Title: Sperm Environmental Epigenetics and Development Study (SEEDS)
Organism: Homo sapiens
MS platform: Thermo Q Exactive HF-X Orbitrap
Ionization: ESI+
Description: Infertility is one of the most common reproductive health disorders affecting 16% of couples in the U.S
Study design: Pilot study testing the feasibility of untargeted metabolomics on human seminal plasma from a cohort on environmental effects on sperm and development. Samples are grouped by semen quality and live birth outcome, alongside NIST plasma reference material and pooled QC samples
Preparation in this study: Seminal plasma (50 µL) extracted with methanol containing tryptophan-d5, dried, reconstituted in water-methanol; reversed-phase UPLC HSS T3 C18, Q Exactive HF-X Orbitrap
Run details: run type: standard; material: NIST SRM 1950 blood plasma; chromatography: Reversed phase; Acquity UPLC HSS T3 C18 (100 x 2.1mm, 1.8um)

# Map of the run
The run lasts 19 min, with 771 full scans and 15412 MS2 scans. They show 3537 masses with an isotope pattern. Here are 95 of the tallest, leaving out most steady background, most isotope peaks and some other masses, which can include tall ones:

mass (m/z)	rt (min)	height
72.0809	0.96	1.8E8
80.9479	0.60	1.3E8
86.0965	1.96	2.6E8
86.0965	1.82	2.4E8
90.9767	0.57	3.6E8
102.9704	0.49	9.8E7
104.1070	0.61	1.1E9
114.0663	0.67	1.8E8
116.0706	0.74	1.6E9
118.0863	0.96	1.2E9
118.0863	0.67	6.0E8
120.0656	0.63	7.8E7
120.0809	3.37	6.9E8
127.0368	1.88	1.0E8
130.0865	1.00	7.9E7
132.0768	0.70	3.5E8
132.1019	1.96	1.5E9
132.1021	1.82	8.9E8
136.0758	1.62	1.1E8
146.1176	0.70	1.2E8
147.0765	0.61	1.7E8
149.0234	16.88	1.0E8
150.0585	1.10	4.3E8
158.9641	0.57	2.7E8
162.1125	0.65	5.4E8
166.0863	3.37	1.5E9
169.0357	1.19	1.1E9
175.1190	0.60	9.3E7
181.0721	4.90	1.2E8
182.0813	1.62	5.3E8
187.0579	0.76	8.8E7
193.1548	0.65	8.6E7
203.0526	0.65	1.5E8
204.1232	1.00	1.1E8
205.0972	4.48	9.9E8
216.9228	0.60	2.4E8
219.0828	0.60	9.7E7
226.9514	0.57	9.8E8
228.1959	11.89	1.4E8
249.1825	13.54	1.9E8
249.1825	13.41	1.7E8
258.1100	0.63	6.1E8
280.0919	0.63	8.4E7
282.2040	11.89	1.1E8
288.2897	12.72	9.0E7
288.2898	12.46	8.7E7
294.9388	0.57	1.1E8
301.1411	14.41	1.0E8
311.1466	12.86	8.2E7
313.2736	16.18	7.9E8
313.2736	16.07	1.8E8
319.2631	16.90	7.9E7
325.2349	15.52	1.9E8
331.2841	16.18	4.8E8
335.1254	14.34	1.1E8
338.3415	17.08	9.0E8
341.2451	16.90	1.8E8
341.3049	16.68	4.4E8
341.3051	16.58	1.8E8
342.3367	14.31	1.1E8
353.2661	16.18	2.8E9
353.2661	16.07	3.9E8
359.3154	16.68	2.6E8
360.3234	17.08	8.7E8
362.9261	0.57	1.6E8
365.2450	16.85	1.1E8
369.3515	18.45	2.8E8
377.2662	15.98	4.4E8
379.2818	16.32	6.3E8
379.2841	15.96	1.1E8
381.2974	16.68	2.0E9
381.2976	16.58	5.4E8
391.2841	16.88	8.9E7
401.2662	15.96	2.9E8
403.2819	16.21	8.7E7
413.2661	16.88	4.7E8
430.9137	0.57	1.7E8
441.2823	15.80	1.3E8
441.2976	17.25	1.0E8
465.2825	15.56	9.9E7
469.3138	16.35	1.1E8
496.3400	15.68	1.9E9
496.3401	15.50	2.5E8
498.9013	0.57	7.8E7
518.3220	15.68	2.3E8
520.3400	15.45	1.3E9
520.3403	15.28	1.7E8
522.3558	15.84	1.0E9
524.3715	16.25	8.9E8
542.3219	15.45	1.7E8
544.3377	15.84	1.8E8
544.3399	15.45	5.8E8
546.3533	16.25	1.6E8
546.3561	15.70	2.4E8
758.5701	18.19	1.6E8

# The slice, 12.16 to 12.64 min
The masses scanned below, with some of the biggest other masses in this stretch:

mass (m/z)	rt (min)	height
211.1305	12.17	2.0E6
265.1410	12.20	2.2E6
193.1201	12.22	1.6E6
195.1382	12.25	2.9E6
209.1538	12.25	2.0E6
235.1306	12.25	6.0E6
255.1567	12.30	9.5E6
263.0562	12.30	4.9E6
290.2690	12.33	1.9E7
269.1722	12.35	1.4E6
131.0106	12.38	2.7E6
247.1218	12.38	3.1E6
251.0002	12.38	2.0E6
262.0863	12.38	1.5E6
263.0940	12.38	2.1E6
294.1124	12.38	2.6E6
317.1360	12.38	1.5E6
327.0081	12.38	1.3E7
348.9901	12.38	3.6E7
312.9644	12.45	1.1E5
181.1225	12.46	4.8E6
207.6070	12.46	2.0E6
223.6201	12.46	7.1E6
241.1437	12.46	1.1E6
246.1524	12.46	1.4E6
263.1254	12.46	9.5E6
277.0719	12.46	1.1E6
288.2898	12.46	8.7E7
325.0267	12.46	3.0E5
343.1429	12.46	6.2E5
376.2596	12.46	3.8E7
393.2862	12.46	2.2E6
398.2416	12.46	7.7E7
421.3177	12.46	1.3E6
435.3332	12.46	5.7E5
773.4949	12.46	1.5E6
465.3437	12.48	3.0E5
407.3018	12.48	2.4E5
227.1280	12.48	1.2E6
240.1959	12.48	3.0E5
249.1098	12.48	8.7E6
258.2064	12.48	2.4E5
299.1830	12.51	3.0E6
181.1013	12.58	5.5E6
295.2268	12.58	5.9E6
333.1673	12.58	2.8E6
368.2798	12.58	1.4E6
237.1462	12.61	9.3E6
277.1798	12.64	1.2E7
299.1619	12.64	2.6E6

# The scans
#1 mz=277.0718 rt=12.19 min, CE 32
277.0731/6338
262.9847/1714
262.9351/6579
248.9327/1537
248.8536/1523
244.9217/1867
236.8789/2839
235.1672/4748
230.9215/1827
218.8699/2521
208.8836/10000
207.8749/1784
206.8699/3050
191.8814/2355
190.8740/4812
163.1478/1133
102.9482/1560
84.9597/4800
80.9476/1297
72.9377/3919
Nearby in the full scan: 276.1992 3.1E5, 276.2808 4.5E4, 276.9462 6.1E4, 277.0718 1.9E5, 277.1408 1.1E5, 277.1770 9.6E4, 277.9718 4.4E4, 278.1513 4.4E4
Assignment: Reads as inorganic or metal-containing ion. Confidence 0.80. The spectrum may be mixed.

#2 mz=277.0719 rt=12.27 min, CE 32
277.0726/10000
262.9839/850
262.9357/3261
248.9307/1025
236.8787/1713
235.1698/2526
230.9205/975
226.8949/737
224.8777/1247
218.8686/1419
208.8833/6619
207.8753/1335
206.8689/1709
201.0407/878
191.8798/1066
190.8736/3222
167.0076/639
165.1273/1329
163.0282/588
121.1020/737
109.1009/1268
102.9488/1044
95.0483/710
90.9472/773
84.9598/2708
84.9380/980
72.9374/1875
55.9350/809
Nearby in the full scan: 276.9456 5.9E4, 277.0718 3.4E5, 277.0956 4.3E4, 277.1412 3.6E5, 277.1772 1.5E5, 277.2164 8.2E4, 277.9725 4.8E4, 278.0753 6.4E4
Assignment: Reads as inorganic or metal-containing ion. Confidence 0.80. The spectrum may be mixed.

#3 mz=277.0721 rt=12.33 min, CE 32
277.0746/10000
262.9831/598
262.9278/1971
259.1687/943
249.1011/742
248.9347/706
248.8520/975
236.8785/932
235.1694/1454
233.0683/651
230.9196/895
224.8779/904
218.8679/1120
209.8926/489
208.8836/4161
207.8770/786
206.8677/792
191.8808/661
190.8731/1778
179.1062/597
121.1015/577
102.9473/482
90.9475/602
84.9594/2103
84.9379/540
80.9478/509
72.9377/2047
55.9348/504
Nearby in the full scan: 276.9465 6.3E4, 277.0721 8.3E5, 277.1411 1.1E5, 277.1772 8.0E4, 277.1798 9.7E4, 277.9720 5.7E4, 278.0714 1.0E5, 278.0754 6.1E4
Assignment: Reads as inorganic or metal-containing ion. Confidence 0.80.

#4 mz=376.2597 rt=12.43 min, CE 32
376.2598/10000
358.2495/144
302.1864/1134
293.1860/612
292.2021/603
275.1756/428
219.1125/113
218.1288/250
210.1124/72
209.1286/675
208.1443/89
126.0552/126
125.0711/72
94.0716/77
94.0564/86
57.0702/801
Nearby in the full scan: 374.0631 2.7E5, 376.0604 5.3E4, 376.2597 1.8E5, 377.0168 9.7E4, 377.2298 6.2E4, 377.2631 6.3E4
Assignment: Composition C21H34N3O3+; not identified further. Confidence 0.97.
Peak assignments:
  57.0702 C4H9+
  125.0711 C6H9N2O+
  126.0552 C6H8NO2+
  208.1443 C11H18N3O+ (loss of C10H16O2)
  209.1286 C11H17N2O2+ (loss of C10H17NO)
  210.1124 C11H16NO3+ (loss of C10H18N2)
  218.1288 C12H16N3O+ (loss of C9H18O2)
  219.1125 C12H15N2O2+ (loss of C9H19NO)
  275.1756 C16H23N2O2+ (loss of C5H11NO)
  292.2021 C16H26N3O2+ (loss of C5H8O)
  293.1860 C16H25N2O3+ (loss of C5H9N)
  302.1864 C17H24N3O2+ (loss of C4H10O)
  358.2495 C21H32N3O2+ (loss of H2O)
  376.2598 C21H34N3O3+ (precursor)

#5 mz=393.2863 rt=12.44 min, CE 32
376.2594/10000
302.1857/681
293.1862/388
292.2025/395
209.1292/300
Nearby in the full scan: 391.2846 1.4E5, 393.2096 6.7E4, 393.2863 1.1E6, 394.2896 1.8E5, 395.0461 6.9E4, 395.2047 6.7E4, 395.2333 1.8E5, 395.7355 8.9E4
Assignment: Comes out with scan 4, and together they fit one molecule, C21H33N3O3, as [M+H]+ there and [M+NH4]+ here. Tentatively CC(C)(C)C(=O)Nc1cc(NC(=O)C(C)(C)C)cc(NC(=O)C(C)(C)C)c1 (C21H33N3O3, [M+NH4]+). Confidence 0.65. Class: Benzene and substituted derivatives.
Peak assignments:
  376.2594 C21H34N3O3+ (loss of NH3)
Structure candidates for C21H33N3O3 [M+NH4]+, most likely first:
  CC(C)(C)C(=O)Nc1cc(NC(=O)C(C)(C)C)cc(NC(=O)C(C)(C)C)c1, p=65%
  N-[3,5-bis(2-methylbutanoylamino)phenyl]-2-methylbutanamide, CCC(C)C(=O)Nc1cc(NC(=O)C(C)CC)cc(NC(=O)C(C)CC)c1, p=5%
  none of these, p=30%

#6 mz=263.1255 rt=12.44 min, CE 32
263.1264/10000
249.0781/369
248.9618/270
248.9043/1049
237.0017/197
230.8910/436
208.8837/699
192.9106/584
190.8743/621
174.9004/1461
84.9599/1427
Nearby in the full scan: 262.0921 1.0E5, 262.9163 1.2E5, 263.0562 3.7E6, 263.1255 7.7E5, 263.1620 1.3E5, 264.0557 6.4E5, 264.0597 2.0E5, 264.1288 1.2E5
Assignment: Reads as inorganic or metal-containing ion. Confidence 0.80. The spectrum may be mixed.

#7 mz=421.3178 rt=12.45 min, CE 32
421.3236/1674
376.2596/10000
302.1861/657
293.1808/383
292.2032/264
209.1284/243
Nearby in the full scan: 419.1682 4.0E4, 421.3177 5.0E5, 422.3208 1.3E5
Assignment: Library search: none. Ranked ion formulas (unconfirmed): C23H41N4O3+ 0.59. The first would be C23H40N4O3 as [M+H]+. Losses from the precursor: C2H7N to 376.2596.

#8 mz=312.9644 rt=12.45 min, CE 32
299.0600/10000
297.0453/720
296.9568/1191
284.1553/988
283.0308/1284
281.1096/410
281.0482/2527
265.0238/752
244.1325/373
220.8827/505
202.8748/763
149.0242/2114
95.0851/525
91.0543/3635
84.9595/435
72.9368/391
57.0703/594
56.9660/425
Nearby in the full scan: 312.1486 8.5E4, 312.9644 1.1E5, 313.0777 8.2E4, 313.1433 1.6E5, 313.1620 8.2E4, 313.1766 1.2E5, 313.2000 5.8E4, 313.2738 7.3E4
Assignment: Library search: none. Formula: undetermined. Small ions: 95.0851 C7H11+, 91.0543 C7H7+, 57.0703 C4H9+. Often a marker: 91.0543 (benzyl or tropylium); isomers are possible. The spectrum may be mixed.

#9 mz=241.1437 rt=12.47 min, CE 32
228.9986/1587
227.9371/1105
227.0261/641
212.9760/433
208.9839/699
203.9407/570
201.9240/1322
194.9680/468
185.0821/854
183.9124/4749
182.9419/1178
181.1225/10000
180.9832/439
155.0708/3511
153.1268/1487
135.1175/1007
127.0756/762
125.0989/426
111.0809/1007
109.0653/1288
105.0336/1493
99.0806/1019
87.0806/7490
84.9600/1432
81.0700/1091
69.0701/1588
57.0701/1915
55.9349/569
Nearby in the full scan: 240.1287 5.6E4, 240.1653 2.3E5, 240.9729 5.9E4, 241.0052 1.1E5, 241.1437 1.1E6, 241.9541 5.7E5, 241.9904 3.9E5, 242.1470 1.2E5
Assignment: Best ion formula, uncertain: C13H21O4+. The call may need more than this one scan. Confidence 0.75.
Peak assignments:
  57.0701 C4H9+ (loss of C9H12O4)
  69.0701 C5H9+ (loss of C8H12O4)
  81.0700 C6H9+ (loss of C7H12O4)
  87.0806 C5H11O+ (loss of C8H10O3)
  99.0806 C6H11O+ (loss of C7H10O3)
  105.0336 C7H5O+
  109.0653 C7H9O+ (loss of C6H12O3)
  111.0809 C7H11O+ (loss of C6H10O3)
  127.0756 C7H11O2+ (loss of C6H10O2)
  135.1175 C10H15+ (loss of C3H6O4)
  153.1268 C10H17O+ (loss of C3H4O3)
  155.0708 C8H11O3+ (loss of C5H10O)
  181.1225 C11H17O2+ (loss of C2H4O2)

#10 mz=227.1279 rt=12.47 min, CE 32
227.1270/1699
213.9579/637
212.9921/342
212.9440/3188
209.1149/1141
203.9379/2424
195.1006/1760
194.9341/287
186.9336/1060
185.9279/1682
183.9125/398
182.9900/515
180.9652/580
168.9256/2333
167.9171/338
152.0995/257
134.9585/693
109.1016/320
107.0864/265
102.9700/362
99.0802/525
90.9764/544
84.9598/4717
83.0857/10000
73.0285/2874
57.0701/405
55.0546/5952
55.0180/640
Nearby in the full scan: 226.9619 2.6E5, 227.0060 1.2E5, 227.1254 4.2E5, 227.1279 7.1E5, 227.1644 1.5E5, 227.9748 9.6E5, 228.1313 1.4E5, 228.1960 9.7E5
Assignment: C12H19O4+; most likely C12H18O4 as [M+H]+. No structure assigned. Confidence 0.94.
Peak assignments:
  55.0180 C3H3O+ (loss of C9H16O3)
  55.0546 C4H7+ (loss of C8H12O4)
  57.0701 C4H9+ (loss of C8H10O4)
  73.0285 C3H5O2+ (loss of C9H14O2)
  83.0857 C6H11+ (loss of C6H8O4)
  99.0802 C6H11O+ (loss of C6H8O3)
  227.1270 C12H19O4+ (precursor)

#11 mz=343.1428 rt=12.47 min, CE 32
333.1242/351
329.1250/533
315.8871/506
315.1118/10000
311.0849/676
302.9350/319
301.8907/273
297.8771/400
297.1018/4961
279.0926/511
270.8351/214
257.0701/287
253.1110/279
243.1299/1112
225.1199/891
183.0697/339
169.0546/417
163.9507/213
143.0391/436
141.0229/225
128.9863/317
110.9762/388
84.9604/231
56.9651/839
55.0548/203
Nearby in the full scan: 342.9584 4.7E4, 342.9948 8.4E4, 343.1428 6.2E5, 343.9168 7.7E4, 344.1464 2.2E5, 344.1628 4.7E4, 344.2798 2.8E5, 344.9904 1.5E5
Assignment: Reads as metal adduct ion. Confidence 0.51.

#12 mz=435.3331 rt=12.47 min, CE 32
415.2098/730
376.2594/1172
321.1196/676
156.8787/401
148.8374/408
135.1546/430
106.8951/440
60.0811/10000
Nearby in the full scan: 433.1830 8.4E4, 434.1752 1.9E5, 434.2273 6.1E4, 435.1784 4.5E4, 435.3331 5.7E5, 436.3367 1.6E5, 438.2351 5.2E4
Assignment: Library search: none. Ranked ion formulas (unconfirmed): C24H43N4O3+ 0.47. Losses from the precursor: C3H9N to 376.2594. Small ions: 60.0811 C3H10N+.

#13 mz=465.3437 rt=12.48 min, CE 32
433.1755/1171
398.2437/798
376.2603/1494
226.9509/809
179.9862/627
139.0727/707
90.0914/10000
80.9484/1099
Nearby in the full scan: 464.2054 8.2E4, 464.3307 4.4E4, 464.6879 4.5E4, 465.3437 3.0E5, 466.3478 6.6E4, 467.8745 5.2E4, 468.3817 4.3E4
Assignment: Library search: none. Ranked ion formulas (unconfirmed): C25H45N4O4+ 0.29. Small ions: 90.0914 C4H12NO+.

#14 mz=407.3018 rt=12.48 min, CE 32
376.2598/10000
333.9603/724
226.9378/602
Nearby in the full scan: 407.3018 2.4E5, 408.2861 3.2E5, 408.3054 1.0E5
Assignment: Best ion formula, uncertain: C22H39N4O3+. Confidence 0.88.
Peak assignments:
  376.2598 C21H34N3O3+ (loss of CH5N)

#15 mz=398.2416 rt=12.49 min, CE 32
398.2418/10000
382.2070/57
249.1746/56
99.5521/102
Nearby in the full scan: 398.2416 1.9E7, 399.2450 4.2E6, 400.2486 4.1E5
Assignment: Appears at about the same time as scan 5, and the two masses fit one molecule, C21H33N3O3, as [M+NH4]+ there and [M+Na]+ here. The ion is then C21H33N3NaO3+.

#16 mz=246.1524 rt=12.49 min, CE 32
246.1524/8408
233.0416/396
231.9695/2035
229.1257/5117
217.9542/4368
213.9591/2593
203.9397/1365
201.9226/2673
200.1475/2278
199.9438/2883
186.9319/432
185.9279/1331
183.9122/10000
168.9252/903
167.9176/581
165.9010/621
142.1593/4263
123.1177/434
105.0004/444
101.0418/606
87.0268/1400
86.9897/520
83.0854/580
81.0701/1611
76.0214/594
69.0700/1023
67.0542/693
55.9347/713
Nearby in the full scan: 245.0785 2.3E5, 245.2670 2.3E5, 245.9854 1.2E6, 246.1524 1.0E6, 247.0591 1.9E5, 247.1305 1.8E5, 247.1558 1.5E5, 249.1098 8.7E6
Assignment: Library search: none. Formula: undetermined. Losses from the precursor: NH3 to 229.1257. Small ions: 142.1593 C9H20N+, 83.0854 C6H11+, 81.0701 C6H9+, 69.0700 C5H9+, 67.0542 C5H7+. The spectrum may be mixed.

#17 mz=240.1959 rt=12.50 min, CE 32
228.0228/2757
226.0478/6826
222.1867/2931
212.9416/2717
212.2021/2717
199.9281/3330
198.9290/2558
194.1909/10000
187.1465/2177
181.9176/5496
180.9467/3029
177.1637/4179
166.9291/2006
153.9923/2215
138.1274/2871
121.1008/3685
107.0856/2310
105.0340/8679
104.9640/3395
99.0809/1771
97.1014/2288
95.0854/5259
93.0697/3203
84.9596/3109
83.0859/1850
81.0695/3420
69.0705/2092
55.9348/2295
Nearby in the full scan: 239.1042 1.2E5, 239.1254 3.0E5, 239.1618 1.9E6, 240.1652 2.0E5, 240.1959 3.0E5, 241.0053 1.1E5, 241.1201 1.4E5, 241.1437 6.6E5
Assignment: Composition C14H26NO2+; not identified further. Confidence 0.96.
Peak assignments:
  69.0705 C5H9+ (loss of C9H17NO2)
  81.0695 C6H9+ (loss of C8H17NO2)
  83.0859 C6H11+ (loss of C8H15NO2)
  93.0697 C7H9+ (loss of C7H17NO2)
  95.0854 C7H11+ (loss of C7H15NO2)
  97.1014 C7H13+ (loss of C7H13NO2)
  99.0809 C6H11O+ (loss of C8H15NO)
  105.0340 C7H5O+
  107.0856 C8H11+ (loss of C6H15NO2)
  121.1008 C9H13+ (loss of C5H13NO2)
  177.1637 C13H21+ (loss of CH5NO2)
  194.1909 C13H24N+ (loss of CH2O2)

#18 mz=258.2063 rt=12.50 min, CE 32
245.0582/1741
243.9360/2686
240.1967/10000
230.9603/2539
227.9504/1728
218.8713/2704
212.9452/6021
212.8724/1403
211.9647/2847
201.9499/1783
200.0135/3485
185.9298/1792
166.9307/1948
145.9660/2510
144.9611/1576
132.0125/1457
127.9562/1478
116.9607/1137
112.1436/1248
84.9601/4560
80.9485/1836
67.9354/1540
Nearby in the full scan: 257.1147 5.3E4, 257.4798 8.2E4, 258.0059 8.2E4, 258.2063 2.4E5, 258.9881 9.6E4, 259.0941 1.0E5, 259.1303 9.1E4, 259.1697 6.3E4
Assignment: Best ion formula, uncertain: C14H28NO3+. Some main peaks are unassigned, so the spectrum may be mixed.

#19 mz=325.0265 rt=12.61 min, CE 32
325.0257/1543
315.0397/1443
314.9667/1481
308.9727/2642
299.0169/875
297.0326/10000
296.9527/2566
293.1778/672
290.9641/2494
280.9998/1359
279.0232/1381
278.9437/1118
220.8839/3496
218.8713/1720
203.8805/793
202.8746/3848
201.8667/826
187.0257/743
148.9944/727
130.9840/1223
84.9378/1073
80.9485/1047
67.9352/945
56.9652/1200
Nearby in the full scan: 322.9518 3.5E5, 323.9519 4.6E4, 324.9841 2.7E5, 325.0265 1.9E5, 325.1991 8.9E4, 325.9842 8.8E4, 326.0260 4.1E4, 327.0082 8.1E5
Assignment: Reads as inorganic or metal-containing ion. Confidence 0.80. The spectrum may be mixed.

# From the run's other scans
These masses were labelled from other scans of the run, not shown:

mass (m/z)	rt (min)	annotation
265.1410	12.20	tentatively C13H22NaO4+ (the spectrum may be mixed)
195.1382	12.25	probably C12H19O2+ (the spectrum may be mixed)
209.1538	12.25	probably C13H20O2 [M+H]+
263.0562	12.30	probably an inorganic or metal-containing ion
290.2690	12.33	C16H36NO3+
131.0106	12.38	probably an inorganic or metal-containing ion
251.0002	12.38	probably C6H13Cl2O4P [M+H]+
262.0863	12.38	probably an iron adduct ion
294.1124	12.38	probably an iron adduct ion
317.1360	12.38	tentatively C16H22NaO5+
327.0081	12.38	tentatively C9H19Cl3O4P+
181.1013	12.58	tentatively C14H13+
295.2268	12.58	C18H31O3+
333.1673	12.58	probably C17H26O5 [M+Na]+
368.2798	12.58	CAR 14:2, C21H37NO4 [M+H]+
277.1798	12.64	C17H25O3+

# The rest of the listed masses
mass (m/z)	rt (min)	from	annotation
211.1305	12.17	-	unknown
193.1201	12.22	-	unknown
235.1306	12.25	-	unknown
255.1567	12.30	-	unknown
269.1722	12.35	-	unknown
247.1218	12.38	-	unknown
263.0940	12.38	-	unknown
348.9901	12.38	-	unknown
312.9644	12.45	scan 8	unknown
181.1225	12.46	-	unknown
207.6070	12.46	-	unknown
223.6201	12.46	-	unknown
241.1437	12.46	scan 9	tentatively C13H21O4+
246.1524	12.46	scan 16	unknown
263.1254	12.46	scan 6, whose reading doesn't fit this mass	unknown
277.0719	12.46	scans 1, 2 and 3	probably an inorganic or metal-containing ion
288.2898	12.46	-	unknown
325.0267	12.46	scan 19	probably an inorganic or metal-containing ion
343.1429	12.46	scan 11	probably a metal adduct ion
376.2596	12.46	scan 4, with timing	probably [M+H]+ of the molecule that gives 393.2862 (C21H33N3O3), usually a lab contaminant
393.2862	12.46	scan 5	tentatively CC(C)(C)C(=O)Nc1cc(NC(=O)C(C)(C)C)cc(NC(=O)C(C)(C)C)c1, C21H33N3O3 [M+NH4]+, usually a lab contaminant
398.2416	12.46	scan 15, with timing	probably [M+Na]+ of the molecule that gives 393.2862 (C21H33N3O3), usually a lab contaminant
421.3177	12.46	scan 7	unknown
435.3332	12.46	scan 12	unknown
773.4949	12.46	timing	probably [2M+Na]+ of the molecule that gives 393.2862 (C21H33N3O3), usually a lab contaminant
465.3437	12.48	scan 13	unknown
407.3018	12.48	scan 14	tentatively C22H39N4O3+
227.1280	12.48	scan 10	probably C12H18O4 [M+H]+
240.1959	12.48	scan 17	C14H26NO2+
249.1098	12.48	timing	probably [M+Na]+ of the molecule that gives 227.1280 (C12H18O4)
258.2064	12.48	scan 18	tentatively C14H28NO3+ (the spectrum may be mixed)
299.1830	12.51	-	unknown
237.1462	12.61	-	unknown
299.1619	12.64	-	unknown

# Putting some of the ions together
- At 12.46 min, 4 masses probably come from one molecule, tentatively CC(C)(C)C(=O)Nc1cc(NC(=O)C(C)(C)C)cc(NC(=O)C(C)(C)C)c1 (C21H33N3O3), usually a lab contaminant: 393.2862 [M+NH4]+, 376.2596 [M+H]+, 398.2416 [M+Na]+ and 773.4949 [2M+Na]+.
- At 12.48 min, 2 masses probably come from one molecule, C12H18O4: 227.1280 [M+H]+ and 249.1098 [M+Na]+.